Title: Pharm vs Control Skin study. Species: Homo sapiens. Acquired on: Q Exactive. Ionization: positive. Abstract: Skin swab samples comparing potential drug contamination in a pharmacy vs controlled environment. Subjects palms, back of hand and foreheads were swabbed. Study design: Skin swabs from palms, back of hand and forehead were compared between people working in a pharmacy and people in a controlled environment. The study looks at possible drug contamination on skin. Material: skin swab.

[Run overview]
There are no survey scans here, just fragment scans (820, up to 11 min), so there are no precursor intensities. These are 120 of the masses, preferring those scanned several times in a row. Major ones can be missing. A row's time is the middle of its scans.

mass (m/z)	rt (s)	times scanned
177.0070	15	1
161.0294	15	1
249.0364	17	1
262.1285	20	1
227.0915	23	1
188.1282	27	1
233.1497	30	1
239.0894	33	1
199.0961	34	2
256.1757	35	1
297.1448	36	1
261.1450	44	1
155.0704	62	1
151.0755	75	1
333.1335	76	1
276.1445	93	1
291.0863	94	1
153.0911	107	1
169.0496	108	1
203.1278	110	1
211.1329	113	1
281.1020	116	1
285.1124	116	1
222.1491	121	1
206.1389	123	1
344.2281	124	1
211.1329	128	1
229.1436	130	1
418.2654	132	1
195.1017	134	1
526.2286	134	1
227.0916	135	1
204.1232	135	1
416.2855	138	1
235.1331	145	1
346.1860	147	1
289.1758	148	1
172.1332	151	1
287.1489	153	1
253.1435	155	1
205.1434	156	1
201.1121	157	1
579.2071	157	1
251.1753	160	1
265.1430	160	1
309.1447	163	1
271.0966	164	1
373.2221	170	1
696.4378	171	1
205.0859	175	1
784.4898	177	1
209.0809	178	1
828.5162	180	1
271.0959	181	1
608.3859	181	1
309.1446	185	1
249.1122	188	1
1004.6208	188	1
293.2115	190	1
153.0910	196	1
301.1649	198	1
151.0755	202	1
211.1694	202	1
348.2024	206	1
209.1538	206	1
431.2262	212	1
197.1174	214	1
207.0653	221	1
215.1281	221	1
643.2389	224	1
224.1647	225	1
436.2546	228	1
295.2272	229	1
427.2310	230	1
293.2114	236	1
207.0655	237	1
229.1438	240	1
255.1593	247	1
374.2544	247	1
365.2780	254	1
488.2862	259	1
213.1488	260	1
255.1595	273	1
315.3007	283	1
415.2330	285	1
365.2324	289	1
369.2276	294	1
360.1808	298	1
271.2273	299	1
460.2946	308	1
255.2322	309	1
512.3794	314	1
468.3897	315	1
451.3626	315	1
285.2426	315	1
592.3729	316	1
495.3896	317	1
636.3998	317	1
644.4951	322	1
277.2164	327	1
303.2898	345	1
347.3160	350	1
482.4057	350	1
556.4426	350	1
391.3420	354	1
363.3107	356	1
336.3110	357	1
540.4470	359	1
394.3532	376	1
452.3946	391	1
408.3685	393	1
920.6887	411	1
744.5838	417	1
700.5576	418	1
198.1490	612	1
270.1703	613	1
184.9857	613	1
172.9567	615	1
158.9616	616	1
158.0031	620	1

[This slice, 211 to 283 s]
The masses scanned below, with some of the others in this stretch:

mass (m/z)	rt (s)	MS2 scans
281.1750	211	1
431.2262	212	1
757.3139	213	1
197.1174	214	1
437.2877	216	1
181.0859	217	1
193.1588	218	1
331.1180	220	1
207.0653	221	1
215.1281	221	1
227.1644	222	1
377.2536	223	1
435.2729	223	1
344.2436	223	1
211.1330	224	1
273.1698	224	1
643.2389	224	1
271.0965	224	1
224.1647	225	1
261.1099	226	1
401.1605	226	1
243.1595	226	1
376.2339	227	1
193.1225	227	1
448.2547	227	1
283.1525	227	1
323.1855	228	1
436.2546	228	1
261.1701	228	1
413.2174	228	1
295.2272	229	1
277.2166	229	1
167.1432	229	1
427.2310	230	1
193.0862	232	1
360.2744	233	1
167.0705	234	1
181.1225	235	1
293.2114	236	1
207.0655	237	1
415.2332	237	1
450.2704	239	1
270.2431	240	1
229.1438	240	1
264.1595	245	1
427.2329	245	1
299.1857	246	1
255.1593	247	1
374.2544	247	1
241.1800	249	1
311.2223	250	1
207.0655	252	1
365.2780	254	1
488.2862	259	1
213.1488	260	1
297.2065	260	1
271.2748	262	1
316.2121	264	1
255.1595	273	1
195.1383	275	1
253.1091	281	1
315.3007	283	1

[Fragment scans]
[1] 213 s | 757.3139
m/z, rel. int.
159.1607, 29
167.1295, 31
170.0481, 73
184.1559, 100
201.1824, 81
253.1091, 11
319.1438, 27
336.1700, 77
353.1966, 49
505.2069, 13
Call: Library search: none. No formula scored well. Small ions: 167.1295 C8H15N4+, 159.1607 C7H19N4+.

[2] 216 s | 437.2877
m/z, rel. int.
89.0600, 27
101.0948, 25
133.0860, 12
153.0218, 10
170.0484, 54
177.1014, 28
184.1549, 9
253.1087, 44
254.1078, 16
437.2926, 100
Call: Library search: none. No formula scored well. Small ions: 133.0860 C6H13O3+, 89.0600 C4H9O2+. Often a marker: 133.0860 (polyethylene glycol unit), 89.0600 (polyethylene glycol unit); isomers are possible.

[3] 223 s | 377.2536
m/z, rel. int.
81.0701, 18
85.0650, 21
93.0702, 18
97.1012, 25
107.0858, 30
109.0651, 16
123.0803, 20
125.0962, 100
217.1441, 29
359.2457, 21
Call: Ion formula probably C19H37O7+.
Assigned peaks:
- 81.0701 C6H9+
- 85.0650 C5H9O+
- 93.0702 C7H9+
- 97.1012 C7H13+
- 107.0858 C8H11+
- 109.0651 C7H9O+
- 123.0803 C8H11O+
- 125.0962 C8H13O+
- 217.1441 C11H21O4+

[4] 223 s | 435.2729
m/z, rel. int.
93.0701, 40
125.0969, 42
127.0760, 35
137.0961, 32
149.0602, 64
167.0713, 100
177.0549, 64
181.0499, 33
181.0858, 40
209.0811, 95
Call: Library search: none. No formula scored well. Small ions: 137.0961 C9H13O+, 127.0760 C7H11O2+, 93.0701 C7H9+.

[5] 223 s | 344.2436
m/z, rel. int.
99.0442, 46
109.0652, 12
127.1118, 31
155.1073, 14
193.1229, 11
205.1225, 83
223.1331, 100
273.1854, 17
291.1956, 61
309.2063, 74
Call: Likely formula C18H30O5 ([M+NH4]+, ion C18H34NO5+).
Assigned peaks:
- 99.0442 C5H7O2+
- 109.0652 C7H9O+
- 127.1118 C8H15O+
- 155.1073 C9H15O2+
- 273.1854 C18H25O2+
- 291.1956 C18H27O3+ (loss of 2 H2O + NH3)
- 309.2063 C18H29O4+ (loss of H2O + NH3)

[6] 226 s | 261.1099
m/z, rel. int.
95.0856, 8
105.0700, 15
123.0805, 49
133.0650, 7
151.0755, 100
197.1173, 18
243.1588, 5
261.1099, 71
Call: Ion formula probably C13H18NaO4+. Another ion of the same compound would help confirm this.
Assigned peaks:
- 95.0856 C7H11+
- 105.0700 C8H9+
- 123.0805 C8H11O+
- 133.0650 C9H9O+
- 151.0755 C9H11O2+
- 197.1173 C11H17O3+ (loss of C2HNaO)
- 261.1099 precursor

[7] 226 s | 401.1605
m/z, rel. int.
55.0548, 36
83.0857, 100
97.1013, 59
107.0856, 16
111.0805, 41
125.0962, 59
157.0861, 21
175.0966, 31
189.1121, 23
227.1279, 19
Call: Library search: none. Formula candidates: C22H25O7+, score 0.69. Under C22H25O7+: peaks explained: 227.1279 C12H19O4+, 189.1121 C9H17O4+, 175.0966 C8H15O4+, 157.0861 C8H13O3+, 125.0962 C8H13O+, 111.0805 C7H11O+, 107.0856 C8H11+, 97.1013 C7H13+, 83.0857 C6H11+, 55.0548 C4H7+.

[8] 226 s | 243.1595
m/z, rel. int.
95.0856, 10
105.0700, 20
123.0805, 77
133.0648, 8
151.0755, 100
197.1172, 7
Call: Likely formula C13H22O4 ([M+H]+, ion C13H23O4+). Some main peaks are unassigned, so the spectrum may be mixed.

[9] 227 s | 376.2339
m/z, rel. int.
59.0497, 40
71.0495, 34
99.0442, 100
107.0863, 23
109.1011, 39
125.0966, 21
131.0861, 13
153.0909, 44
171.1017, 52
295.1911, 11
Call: Likely formula C18H30O7 ([M+NH4]+, ion C18H34NO7+). This scan alone may not settle the call.
Assigned peaks:
- 59.0497 C3H7O+
- 71.0495 C4H7O+
- 99.0442 C5H7O2+
- 107.0863 C8H11+
- 109.1011 C8H13+
- 125.0966 C8H13O+
- 131.0861 C10H11+
- 153.0909 C9H13O2+
- 171.1017 C9H15O3+
- 295.1911 C17H27O4+

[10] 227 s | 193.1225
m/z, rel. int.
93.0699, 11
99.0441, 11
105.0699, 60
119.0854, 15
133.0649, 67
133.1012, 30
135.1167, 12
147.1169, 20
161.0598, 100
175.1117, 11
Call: Composition C12H17O2+; not identified further.
Assigned peaks:
- 93.0699 C7H9+
- 99.0441 C5H7O2+ (loss of C7H10)
- 105.0699 C8H9+ (loss of C4H8O2)
- 119.0854 C9H11+ (loss of C3H6O2)
- 133.0649 C9H9O+ (loss of C3H8O)
- 133.1012 C10H13+ (loss of C2H4O2)
- 135.1167 C10H15+ (loss of C2H2O2)
- 147.1169 C11H15+ (loss of CH2O2)
- 175.1117 C12H15O+ (loss of H2O)

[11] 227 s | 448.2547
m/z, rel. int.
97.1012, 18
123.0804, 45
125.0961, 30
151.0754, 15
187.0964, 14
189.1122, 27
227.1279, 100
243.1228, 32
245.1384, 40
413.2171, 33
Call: Ion formula probably C21H38NO9+.
Assigned peaks:
- 97.1012 C7H13+
- 123.0804 C8H11O+
- 125.0961 C8H13O+
- 151.0754 C9H11O2+
- 187.0964 C9H15O4+
- 189.1122 C9H17O4+
- 227.1279 C12H19O4+
- 243.1228 C12H19O5+
- 245.1384 C12H21O5+
- 413.2171 C21H33O8+ (loss of H2O + NH3)

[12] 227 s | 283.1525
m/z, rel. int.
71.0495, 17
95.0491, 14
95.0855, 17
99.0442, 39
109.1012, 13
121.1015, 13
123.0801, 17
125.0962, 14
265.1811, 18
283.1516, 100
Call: Ion formula probably C13H24NaO5+. Another ion of the same compound would help confirm this.
Assigned peaks:
- 71.0495 C4H7O+
- 95.0491 C6H7O+
- 95.0855 C7H11+
- 99.0442 C5H7O2+
- 109.1012 C8H13+
- 121.1015 C9H13+
- 123.0801 C8H11O+
- 125.0962 C8H13O+
- 283.1516 precursor

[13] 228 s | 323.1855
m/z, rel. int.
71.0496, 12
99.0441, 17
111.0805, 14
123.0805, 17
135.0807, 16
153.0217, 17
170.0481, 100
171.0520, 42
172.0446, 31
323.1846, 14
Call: Ion formula probably C18H27O5+.

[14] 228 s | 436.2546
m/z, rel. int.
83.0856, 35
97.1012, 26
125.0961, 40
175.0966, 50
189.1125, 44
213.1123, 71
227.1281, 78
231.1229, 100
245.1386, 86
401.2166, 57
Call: Ion formula probably C20H38NO9+.
Assigned peaks:
- 83.0856 C6H11+
- 97.1012 C7H13+
- 125.0961 C8H13O+
- 175.0966 C8H15O4+
- 189.1125 C9H17O4+
- 213.1123 C11H17O4+
- 227.1281 C12H19O4+
- 231.1229 C11H19O5+
- 245.1386 C12H21O5+
- 401.2166 C20H33O8+ (loss of H2O + NH3)

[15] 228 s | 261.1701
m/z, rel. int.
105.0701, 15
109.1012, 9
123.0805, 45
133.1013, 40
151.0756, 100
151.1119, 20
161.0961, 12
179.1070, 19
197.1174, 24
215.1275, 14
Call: Likely formula C13H24O5 ([M+H]+, ion C13H25O5+).
Assigned peaks:
- 105.0701 C8H9+
- 109.1012 C8H13+
- 123.0805 C8H11O+
- 133.1013 C10H13+
- 151.1119 C10H15O+
- 161.0961 C11H13O+
- 179.1070 C11H15O2+
- 197.1174 C11H17O3+
- 215.1275 C11H19O4+ (loss of C2H6O)

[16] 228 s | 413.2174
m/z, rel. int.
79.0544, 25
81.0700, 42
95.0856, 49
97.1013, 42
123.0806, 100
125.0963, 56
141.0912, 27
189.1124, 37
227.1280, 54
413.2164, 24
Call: Ion formula probably C21H33O8+. Another ion of the same compound would help confirm this.
Assigned peaks:
- 79.0544 C6H7+
- 81.0700 C6H9+
- 95.0856 C7H11+
- 97.1013 C7H13+
- 123.0806 C8H11O+
- 125.0963 C8H13O+
- 141.0912 C8H13O2+
- 189.1124 C9H17O4+
- 227.1280 C12H19O4+
- 413.2164 precursor

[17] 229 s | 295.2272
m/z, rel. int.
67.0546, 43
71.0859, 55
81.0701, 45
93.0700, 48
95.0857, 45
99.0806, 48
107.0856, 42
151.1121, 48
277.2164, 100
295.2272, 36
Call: Likely formula C18H30O3 ([M+H]+, ion C18H31O3+). Likely class: Fatty Acyls.
Assigned peaks:
- 67.0546 C5H7+
- 71.0859 C5H11+
- 81.0701 C6H9+
- 93.0700 C7H9+
- 95.0857 C7H11+
- 99.0806 C6H11O+
- 107.0856 C8H11+
- 151.1121 C10H15O+
- 277.2164 C18H29O2+ (loss of H2O)
- 295.2272 precursor

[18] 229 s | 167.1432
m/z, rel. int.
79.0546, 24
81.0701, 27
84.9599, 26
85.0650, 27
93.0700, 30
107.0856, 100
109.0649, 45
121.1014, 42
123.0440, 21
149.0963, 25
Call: Likely formula C11H18O ([M+H]+, ion C11H19O+).
Assigned peaks:
- 79.0546 C6H7+ (loss of C5H12O)
- 81.0701 C6H9+ (loss of C5H10O)
- 85.0650 C5H9O+ (loss of C6H10)
- 93.0700 C7H9+ (loss of C4H10O)
- 107.0856 C8H11+ (loss of C3H8O)
- 109.0649 C7H9O+ (loss of C4H10)
- 121.1014 C9H13+ (loss of C2H6O)
Ranked candidates for C11H18O [M+H]+:
- Nopol, CC1(C)C2CC=C(CCO)C1C2 (12%)
- other (88%)

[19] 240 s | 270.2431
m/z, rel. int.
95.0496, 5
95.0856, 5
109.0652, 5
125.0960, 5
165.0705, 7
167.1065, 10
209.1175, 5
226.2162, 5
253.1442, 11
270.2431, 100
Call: Likely formula C16H31NO2 ([M+H]+, ion C16H32NO2+).

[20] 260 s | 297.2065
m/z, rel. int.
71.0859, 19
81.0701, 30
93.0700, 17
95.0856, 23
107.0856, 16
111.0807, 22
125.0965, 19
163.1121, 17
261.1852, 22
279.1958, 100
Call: Likely formula C17H28O4 ([M+H]+, ion C17H29O4+).
Assigned peaks:
- 71.0859 C5H11+
- 81.0701 C6H9+
- 93.0700 C7H9+
- 95.0856 C7H11+
- 107.0856 C8H11+
- 111.0807 C7H11O+
- 125.0965 C8H13O+
- 163.1121 C11H15O+
- 261.1852 C17H25O2+ (loss of 2 H2O)
- 279.1958 C17H27O3+ (loss of H2O)

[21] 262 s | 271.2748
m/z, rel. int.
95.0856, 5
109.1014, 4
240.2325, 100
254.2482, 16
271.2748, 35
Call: Likely formula C16H34N2O ([M+H]+, ion C16H35N2O+).
Assigned peaks:
- 95.0856 C7H11+
- 109.1014 C8H13+
- 240.2325 C15H30NO+ (loss of CH5N)
- 254.2482 C16H32NO+ (loss of NH3)
- 271.2748 precursor
Ranked candidates for C16H34N2O [M+H]+:
- N-[3-(methylamino)propyl]dodecanamide, CCCCCCCCCCCC(=O)NCCCNC (49%)
- other (51%)

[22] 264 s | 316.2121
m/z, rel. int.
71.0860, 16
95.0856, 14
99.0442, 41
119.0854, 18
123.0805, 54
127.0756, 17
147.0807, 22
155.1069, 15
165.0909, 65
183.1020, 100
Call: Composition C16H30NO5+; not identified further.
Assigned peaks:
- 71.0860 C5H11+
- 95.0856 C7H11+
- 99.0442 C5H7O2+
- 119.0854 C9H11+
- 123.0805 C8H11O+
- 127.0756 C7H11O2+
- 147.0807 C10H11O+
- 155.1069 C9H15O2+
- 165.0909 C10H13O2+
- 183.1020 C10H15O3+

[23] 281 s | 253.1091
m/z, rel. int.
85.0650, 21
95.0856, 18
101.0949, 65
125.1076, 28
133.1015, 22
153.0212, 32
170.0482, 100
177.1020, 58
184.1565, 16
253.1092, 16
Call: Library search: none. Formula candidates: C14H13N4O+, score 0.31. Small ions: 133.1015 C10H13+, 125.1076 C7H13N2+, 95.0856 C7H11+, 85.0650 C5H9O+.

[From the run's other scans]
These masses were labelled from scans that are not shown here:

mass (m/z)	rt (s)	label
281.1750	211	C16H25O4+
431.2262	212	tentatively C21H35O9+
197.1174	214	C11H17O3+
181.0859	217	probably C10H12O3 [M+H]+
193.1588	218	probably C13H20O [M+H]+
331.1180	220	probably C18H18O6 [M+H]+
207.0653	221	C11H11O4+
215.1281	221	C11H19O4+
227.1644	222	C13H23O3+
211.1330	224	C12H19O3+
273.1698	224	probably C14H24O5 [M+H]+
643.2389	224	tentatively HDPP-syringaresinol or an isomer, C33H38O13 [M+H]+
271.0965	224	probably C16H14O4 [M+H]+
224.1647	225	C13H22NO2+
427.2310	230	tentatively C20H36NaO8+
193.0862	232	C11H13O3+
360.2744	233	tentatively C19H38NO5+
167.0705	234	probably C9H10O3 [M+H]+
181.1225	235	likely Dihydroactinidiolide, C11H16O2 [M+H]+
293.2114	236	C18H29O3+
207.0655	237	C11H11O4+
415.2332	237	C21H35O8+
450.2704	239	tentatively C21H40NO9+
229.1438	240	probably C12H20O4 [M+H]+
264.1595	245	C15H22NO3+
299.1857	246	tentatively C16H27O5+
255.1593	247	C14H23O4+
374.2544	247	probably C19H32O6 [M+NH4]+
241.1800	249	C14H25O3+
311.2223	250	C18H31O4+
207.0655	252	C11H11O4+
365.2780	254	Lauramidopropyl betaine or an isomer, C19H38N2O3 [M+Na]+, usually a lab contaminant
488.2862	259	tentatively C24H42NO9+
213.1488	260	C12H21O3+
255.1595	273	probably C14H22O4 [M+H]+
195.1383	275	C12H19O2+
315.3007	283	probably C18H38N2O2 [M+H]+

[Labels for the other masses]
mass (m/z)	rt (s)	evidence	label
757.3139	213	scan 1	unlabelled
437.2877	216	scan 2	unlabelled
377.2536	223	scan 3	tentatively C19H37O7+
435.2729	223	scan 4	unlabelled
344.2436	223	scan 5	probably C18H30O5 [M+NH4]+
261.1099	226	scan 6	tentatively C13H18NaO4+
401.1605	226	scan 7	unlabelled
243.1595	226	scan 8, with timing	probably [M+H-H2O]+ of the molecule that gives 261.1701 (C13H24O5)
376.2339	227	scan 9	probably C18H30O7 [M+NH4]+
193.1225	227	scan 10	C12H17O2+
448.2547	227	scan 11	tentatively C21H38NO9+
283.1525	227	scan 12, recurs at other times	tentatively C13H24NaO5+ (perhaps background, or a peak's tail)
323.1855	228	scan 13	tentatively C18H27O5+
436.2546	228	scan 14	tentatively C20H38NO9+
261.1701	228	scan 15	probably C13H24O5 [M+H]+
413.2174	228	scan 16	tentatively C21H33O8+
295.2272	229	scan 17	probably C18H30O3 [M+H]+
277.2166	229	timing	probably [M+H-H2O]+ of the molecule that gives 295.2272 (C18H30O3)
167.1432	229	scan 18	probably C11H18O [M+H]+
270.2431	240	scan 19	probably C16H31NO2 [M+H]+
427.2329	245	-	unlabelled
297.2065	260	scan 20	probably C17H28O4 [M+H]+
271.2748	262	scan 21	probably C16H34N2O [M+H]+
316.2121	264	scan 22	C16H30NO5+
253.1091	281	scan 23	unlabelled

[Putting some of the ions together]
- At 228 s, 2 masses probably come from one molecule, C13H24O5: 261.1701 [M+H]+ and 243.1595 [M+H-H2O]+.
- At 229 s, 2 masses probably come from one molecule, C18H30O3: 295.2272 [M+H]+ and 277.2166 [M+H-H2O]+.